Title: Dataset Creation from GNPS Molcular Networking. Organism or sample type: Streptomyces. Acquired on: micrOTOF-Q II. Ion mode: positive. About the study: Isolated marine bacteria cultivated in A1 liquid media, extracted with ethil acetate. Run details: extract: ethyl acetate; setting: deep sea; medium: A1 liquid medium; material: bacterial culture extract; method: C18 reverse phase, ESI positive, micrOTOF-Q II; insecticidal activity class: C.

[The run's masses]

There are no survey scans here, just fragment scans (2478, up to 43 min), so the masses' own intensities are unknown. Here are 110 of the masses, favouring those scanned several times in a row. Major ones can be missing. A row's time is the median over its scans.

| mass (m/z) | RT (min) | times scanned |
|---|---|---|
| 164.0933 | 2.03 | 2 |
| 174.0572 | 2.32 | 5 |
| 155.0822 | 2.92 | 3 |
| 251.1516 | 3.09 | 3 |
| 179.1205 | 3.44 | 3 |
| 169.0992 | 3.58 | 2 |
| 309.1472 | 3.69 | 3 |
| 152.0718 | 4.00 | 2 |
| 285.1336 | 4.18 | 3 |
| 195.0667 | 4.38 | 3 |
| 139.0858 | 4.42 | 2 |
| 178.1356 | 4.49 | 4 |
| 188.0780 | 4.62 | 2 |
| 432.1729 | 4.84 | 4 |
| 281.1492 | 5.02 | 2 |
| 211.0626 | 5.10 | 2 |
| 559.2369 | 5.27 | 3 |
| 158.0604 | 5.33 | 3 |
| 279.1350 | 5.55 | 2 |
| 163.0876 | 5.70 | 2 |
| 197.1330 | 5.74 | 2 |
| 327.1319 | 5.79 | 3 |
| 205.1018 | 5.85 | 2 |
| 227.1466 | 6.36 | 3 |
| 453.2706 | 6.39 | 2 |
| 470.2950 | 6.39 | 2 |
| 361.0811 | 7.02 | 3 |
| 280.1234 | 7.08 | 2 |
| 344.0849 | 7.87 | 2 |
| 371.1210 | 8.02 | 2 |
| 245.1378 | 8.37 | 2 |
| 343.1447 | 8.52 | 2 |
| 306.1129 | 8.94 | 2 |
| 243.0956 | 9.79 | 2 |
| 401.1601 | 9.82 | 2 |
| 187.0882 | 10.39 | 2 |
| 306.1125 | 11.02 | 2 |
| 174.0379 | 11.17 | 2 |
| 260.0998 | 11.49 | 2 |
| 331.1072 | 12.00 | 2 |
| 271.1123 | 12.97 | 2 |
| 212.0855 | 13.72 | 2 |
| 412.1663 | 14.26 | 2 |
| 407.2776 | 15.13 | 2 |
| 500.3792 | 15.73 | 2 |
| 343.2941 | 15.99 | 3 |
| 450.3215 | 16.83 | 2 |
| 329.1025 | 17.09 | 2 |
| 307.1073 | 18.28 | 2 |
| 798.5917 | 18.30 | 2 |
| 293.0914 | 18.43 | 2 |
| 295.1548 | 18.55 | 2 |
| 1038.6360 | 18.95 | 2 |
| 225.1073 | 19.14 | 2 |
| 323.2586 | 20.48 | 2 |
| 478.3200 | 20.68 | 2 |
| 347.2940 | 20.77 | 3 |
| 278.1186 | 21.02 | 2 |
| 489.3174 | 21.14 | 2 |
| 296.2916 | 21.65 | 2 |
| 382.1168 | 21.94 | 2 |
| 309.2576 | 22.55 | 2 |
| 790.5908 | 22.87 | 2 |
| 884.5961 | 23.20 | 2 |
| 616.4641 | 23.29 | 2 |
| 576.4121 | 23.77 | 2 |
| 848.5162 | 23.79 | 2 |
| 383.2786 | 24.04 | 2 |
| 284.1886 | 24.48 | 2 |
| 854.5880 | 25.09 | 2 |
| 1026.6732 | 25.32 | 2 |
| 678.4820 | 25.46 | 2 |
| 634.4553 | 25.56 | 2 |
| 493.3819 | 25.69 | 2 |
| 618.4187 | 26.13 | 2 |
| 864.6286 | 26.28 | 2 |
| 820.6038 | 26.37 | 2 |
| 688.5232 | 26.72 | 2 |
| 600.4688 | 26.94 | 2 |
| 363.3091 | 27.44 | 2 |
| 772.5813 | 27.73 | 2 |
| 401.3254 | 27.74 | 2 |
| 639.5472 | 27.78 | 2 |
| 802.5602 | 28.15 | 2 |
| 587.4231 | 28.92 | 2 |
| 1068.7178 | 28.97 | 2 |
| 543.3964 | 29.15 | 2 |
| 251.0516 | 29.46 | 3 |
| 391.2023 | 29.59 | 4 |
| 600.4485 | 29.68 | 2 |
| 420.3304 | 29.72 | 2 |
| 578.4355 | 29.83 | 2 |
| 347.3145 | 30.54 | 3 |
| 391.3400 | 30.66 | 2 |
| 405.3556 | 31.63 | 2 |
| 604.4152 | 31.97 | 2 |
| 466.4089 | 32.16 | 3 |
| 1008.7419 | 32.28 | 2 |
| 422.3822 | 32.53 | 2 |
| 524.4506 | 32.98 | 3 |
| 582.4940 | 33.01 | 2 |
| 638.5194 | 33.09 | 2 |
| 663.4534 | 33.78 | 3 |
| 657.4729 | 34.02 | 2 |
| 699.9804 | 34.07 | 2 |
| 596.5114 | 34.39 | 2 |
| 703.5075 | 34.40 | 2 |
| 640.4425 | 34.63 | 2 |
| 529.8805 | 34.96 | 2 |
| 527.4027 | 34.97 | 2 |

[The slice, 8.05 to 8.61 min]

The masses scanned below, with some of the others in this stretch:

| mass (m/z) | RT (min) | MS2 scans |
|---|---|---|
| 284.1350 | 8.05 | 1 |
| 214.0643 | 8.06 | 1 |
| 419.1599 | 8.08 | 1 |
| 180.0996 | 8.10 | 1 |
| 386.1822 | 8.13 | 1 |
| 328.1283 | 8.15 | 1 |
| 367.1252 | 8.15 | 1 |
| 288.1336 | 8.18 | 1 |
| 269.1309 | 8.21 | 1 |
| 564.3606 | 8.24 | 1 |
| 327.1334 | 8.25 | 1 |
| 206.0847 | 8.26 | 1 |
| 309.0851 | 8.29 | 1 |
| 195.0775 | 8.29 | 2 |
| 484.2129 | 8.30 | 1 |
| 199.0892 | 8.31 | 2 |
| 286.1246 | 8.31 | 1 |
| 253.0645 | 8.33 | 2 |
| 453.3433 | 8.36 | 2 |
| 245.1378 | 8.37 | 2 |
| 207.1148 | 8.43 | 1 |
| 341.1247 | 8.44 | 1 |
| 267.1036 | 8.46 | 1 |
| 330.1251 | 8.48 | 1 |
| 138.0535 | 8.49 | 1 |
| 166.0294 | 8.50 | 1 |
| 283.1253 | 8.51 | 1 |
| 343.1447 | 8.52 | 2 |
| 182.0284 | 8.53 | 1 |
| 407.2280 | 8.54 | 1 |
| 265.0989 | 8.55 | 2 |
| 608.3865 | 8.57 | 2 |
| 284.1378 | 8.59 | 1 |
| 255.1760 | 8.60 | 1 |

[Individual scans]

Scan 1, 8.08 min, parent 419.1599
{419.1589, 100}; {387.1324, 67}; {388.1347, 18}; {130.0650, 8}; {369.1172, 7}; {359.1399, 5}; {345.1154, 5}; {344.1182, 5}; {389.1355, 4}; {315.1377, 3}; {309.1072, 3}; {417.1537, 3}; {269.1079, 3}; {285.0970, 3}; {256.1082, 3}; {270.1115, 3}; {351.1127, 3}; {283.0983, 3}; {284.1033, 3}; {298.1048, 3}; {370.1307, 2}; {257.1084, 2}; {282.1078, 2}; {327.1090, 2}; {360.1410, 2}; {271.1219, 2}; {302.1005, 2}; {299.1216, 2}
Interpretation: Tentative composition C24H23N2O5+.
Peak formulas, by exact mass: 130.0650 C9H8N+; 269.1079 C19H13N2+ loss of C5H10O5; 315.1377 C22H19O2+ loss of C2H4N2O3; 359.1399 C22H19N2O3+ loss of C2H4O2; 387.1324 C23H19N2O4+ loss of CH4O

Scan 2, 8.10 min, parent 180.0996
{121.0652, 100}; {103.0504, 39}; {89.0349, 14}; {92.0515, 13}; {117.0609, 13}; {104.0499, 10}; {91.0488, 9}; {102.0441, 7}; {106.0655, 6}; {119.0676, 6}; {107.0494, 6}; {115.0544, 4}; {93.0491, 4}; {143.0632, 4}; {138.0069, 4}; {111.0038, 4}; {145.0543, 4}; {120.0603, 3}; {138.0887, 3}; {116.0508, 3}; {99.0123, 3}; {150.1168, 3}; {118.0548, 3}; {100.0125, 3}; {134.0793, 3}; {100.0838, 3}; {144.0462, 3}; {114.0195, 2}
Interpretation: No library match. No confident formula. Mass differences fit C3H9NO2 to 89.0349. Small ions: 106.0655 C7H8N+, 104.0499 C7H6N+.

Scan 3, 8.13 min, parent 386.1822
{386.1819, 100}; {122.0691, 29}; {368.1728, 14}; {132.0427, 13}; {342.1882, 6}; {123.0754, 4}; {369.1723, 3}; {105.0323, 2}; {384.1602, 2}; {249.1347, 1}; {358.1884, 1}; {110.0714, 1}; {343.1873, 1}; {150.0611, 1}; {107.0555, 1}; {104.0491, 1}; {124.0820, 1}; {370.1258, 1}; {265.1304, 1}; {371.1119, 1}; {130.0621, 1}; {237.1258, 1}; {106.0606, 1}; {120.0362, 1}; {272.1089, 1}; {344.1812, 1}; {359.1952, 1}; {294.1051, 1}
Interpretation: Ion C19H24N5O4+, likely [M+H]+ of C19H23N5O4; structure open.
Peak formulas, by exact mass: 105.0323 C7H5O+; 110.0714 C5H8N3+; 368.1728 C19H22N5O3+ loss of H2O; 386.1819 precursor

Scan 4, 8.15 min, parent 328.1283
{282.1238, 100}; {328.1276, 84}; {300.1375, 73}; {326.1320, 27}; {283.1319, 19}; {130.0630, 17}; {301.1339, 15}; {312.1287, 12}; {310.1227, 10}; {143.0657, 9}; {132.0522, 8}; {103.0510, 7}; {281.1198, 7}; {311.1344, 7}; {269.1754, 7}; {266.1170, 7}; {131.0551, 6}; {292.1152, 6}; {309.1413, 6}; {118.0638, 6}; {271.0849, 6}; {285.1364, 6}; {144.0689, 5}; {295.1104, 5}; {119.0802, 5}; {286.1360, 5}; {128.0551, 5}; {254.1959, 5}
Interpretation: Tentative composition C17H18N3O4+.

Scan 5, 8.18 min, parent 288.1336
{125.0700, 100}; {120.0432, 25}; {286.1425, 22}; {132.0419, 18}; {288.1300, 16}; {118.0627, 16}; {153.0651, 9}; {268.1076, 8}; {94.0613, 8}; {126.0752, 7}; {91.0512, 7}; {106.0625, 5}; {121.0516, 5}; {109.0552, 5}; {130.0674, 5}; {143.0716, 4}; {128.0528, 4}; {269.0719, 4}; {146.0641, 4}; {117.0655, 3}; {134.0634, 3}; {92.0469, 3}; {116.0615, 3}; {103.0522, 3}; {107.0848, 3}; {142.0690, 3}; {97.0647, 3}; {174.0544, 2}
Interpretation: Tentative composition C15H18N3O3+.
Peak formulas, by exact mass: 120.0432 C7H6NO+ loss of C8H12N2O2; 125.0700 C6H9N2O+ loss of C9H9NO2; 153.0651 C7H9N2O2+ loss of C8H9NO; 288.1300 precursor

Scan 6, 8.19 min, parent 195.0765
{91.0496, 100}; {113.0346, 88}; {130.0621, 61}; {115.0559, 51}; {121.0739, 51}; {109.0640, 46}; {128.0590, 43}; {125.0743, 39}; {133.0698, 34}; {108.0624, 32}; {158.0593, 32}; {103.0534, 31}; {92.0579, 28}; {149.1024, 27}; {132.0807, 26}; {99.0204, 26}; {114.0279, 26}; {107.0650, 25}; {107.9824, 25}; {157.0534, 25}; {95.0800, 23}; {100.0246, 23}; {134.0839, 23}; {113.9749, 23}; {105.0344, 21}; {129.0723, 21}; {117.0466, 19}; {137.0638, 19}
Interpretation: Tentative composition C9H11N2O3+.

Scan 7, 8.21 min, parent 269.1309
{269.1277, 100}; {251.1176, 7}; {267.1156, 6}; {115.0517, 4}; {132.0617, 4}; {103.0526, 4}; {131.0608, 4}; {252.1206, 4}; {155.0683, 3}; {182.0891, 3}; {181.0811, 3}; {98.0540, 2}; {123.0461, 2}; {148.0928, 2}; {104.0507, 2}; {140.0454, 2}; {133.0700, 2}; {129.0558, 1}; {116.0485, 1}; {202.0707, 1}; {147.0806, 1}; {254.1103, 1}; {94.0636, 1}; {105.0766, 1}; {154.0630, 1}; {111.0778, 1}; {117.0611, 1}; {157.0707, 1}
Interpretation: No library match. No confident formula.

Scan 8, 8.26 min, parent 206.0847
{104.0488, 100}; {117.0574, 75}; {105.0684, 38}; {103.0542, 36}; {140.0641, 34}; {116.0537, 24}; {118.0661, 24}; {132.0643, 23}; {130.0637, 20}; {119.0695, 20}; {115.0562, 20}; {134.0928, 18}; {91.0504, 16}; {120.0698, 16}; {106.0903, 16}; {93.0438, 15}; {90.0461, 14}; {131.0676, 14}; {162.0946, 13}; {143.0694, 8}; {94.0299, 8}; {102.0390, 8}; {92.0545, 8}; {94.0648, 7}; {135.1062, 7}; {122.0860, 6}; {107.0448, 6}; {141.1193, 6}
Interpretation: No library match. Formula candidates: C8H16NO3S+, score 0.77. If right, neutral C8H15NO3S, [M+H]+. If C8H16NO3S+: fragments: 162.0946 C7H16NOS+, 143.0694 C7H11O3+, 132.0643 C5H10NO3+, 119.0695 C5H11O3+, 115.0562 C6H11S+, 105.0684 C8H9+, 104.0488 C7H6N+, 103.0542 C8H7+, 94.0648 C6H8N+. Mass differences fit CO2 to 162.0946.

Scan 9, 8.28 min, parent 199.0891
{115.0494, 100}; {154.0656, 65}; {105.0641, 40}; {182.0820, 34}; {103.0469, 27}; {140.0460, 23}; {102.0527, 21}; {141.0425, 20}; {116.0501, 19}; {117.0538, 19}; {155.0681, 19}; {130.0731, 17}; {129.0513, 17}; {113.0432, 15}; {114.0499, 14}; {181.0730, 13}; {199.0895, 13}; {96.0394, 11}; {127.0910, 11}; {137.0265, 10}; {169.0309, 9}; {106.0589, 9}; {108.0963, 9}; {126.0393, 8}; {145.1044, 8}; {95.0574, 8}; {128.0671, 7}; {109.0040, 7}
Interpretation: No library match. No confident formula.

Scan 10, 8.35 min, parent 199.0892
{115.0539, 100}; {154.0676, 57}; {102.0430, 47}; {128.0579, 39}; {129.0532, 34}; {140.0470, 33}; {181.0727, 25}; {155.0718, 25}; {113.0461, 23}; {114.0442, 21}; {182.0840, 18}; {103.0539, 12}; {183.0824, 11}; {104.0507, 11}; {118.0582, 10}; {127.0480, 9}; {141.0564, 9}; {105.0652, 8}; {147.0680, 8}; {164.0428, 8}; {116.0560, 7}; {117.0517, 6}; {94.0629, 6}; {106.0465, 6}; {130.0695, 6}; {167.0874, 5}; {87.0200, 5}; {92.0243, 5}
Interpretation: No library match. No confident formula. Mass differences fit CH3NO to 154.0676.

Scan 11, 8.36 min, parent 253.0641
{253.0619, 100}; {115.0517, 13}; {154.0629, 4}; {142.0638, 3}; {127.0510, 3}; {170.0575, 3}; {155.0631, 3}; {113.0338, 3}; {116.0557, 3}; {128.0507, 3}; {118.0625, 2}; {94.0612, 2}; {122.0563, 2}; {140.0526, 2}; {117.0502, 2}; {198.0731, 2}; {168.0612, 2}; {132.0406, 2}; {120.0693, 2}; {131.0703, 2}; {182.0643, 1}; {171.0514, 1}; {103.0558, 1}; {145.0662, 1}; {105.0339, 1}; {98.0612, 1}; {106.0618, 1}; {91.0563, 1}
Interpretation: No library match. No confident formula. Small ions: 113.0338 C4H5N2O2+.

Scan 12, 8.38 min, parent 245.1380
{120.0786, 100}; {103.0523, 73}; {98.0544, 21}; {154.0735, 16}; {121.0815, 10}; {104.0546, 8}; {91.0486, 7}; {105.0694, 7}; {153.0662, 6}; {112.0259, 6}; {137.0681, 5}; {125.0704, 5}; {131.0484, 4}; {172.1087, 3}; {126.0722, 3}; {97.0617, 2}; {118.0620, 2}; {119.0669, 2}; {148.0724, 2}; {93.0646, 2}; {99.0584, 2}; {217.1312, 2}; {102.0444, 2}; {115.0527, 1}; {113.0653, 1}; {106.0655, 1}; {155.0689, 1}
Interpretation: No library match. No confident formula. Mass differences fit C3H9NO2 to 154.0735.

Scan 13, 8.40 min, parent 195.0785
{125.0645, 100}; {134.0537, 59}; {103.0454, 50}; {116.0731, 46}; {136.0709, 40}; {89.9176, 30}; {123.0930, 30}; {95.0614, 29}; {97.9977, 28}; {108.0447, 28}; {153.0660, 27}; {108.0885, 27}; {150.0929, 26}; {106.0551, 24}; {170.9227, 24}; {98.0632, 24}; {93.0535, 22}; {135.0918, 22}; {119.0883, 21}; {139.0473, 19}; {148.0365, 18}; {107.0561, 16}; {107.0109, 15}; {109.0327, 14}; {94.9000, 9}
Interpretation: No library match. No confident formula. Small ions: 108.0447 C6H6NO+, 93.0535 C3H9O3+.

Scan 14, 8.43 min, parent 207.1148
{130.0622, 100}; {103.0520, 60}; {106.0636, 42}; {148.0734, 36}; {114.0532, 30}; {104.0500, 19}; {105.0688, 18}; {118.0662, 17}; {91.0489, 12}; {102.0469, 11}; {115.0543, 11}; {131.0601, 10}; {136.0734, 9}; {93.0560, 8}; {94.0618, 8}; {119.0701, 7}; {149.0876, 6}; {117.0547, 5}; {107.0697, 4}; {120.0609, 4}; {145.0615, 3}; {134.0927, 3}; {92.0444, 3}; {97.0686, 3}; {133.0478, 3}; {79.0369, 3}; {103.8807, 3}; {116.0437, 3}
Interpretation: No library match. No confident formula. Small ions: 105.0688 C8H9+, 104.0500 C7H6N+.

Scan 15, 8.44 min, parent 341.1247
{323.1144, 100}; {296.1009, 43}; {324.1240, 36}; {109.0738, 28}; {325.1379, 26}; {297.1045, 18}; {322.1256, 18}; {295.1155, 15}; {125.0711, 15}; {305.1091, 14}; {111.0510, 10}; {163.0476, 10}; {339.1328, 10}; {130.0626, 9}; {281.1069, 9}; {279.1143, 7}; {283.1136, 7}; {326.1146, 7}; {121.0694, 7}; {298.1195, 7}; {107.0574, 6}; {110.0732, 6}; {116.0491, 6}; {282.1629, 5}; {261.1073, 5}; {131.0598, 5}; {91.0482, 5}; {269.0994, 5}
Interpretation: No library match. No confident formula. Mass differences fit H2O to 323.1144, CH3NO to 296.1009. Small ions: 125.0711 C6H9N2O+, 116.0491 C8H6N+.

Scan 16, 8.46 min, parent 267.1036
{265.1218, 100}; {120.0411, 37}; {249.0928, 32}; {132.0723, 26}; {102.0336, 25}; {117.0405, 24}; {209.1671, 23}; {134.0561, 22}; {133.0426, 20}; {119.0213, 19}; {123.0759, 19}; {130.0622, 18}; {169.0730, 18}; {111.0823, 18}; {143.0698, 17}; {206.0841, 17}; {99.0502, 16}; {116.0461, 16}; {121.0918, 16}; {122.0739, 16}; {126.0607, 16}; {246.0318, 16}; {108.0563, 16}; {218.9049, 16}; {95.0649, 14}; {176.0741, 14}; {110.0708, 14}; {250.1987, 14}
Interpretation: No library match. No confident formula. Mass differences fit H2O to 249.0928.

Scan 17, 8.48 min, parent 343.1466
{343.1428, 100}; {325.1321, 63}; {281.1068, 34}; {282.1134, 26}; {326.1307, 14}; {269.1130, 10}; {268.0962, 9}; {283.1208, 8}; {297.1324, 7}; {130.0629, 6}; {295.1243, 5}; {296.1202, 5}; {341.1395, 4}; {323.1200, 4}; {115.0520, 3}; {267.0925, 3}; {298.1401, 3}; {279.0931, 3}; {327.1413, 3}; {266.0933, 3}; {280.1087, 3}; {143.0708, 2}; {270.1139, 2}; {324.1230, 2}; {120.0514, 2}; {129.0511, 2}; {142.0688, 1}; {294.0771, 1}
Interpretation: Tentative composition C22H19N2O2+. This scan alone may not settle the call.
Peak formulas, by exact mass: 266.0933 C20H12N+ loss of C2H7NO2; 280.1087 C21H14N+ loss of CH5NO2; 281.1068 C20H13N2+ loss of C2H6O2; 282.1134 C20H14N2+•; 283.1208 C20H15N2+ loss of C2H4O2; 325.1321 C22H17N2O+ loss of H2O; 343.1428 precursor

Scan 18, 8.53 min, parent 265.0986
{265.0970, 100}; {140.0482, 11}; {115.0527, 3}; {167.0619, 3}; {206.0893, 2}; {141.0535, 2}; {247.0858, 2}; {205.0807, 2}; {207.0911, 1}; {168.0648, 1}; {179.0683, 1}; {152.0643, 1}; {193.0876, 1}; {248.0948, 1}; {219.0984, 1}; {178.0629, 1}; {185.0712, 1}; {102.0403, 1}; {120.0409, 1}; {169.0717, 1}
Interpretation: Ion C16H13N2O2+, likely [M+H]+ of C16H12N2O2; structure open.
Chance of each structure for C16H12N2O2 [M+H]+: Perlolyrine, OCc1ccc(-c2nccc3c2[nH]c2ccccc23)o1: 0.23; OCc1ccc(-c2nccc3[nH]c4ccccc4c23)o1: 0.07; other: 0.70
Peak formulas, by exact mass: 115.0527 C9H7+ loss of C7H6N2O2; 140.0482 C10H6N+ loss of C6H7NO2; 185.0712 C11H9N2O+ loss of C5H4O; 247.0858 C16H11N2O+ loss of H2O; 265.0970 precursor

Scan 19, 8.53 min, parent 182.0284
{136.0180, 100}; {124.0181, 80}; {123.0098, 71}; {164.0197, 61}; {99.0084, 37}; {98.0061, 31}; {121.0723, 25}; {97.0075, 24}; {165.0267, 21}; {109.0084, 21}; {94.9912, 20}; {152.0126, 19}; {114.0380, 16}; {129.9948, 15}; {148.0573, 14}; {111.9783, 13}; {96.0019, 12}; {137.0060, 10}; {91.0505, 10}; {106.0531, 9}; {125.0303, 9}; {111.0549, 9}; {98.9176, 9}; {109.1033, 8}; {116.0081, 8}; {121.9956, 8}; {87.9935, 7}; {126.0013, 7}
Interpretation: Tentative composition C8H8NO2S+. The call may need more than this one scan. Some main peaks are unassigned, so the spectrum may be mixed.

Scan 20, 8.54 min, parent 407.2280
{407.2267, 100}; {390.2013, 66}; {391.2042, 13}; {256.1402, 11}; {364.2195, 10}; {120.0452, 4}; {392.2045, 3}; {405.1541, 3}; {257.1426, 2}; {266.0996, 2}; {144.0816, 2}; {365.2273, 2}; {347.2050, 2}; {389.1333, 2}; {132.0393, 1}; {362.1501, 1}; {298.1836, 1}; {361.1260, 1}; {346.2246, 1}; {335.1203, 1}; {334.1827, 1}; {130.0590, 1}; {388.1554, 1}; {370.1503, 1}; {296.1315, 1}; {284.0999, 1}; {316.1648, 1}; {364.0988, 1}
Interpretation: Tentative composition C20H31N4O5+.
Peak formulas, by exact mass: 256.1402 C12H20N2O4+•; 364.2195 C19H30N3O4+ loss of HNCO; 390.2013 C20H28N3O5+ loss of NH3; 407.2267 precursor

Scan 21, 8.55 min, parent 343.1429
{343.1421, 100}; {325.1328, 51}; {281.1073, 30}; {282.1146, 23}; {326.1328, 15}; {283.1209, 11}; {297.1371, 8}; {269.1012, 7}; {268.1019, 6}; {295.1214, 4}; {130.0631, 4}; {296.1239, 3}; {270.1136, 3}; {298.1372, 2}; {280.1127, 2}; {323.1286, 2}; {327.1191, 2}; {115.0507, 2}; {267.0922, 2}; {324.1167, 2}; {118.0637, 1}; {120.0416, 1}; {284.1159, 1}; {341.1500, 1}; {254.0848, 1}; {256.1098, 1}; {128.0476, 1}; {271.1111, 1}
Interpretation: Ion C22H19N2O2+, likely [M+H]+ of C22H18N2O2; structure open.
Peak formulas, by exact mass: 280.1127 C21H14N+ loss of CH5NO2; 281.1073 C20H13N2+ loss of C2H6O2; 282.1146 C20H14N2+•; 295.1214 C21H15N2+ loss of CH4O2; 297.1371 C21H17N2+ loss of CH2O2; 325.1328 C22H17N2O+ loss of H2O; 343.1421 precursor

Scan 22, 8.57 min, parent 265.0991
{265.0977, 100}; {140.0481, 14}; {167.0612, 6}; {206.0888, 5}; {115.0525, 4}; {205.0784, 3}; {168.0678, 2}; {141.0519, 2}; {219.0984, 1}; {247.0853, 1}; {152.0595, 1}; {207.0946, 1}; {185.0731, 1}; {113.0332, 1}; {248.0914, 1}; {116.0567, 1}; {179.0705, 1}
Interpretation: Ion C16H13N2O2+, likely [M+H]+ of C16H12N2O2; structure open.

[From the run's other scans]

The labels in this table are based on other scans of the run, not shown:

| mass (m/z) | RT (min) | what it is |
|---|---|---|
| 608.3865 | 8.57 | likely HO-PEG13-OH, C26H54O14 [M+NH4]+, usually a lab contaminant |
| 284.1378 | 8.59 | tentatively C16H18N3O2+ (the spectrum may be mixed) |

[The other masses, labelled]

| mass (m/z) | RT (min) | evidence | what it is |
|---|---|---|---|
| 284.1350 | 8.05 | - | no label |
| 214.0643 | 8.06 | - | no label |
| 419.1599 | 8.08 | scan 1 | tentatively C24H23N2O5+ |
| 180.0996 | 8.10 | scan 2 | no label |
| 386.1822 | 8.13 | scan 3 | probably C19H23N5O4 [M+H]+ |
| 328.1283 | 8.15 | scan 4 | tentatively C17H18N3O4+ |
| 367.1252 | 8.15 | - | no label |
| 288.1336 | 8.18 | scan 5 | tentatively C15H18N3O3+ |
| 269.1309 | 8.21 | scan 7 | no label |
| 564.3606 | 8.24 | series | probably an ethoxylated polymer, one of a series 44.026 Da apart in neutral mass |
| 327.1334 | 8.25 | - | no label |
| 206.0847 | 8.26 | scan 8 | no label |
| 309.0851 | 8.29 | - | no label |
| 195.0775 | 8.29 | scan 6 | tentatively C9H11N2O3+ |
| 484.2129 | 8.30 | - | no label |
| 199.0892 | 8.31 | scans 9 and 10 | no label |
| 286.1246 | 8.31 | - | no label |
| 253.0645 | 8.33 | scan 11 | no label |
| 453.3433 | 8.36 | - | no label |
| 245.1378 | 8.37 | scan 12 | no label |
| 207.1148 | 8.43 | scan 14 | no label |
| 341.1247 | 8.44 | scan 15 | no label |
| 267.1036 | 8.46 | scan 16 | no label |
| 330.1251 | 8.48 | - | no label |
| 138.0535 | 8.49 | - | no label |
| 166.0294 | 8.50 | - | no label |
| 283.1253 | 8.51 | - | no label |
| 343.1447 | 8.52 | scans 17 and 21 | probably C22H18N2O2 [M+H]+ |
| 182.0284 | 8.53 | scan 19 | tentatively C8H8NO2S+ (the spectrum may be mixed) |
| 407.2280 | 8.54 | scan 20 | tentatively C20H31N4O5+ |
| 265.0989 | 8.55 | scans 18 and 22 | probably C16H12N2O2 [M+H]+ |
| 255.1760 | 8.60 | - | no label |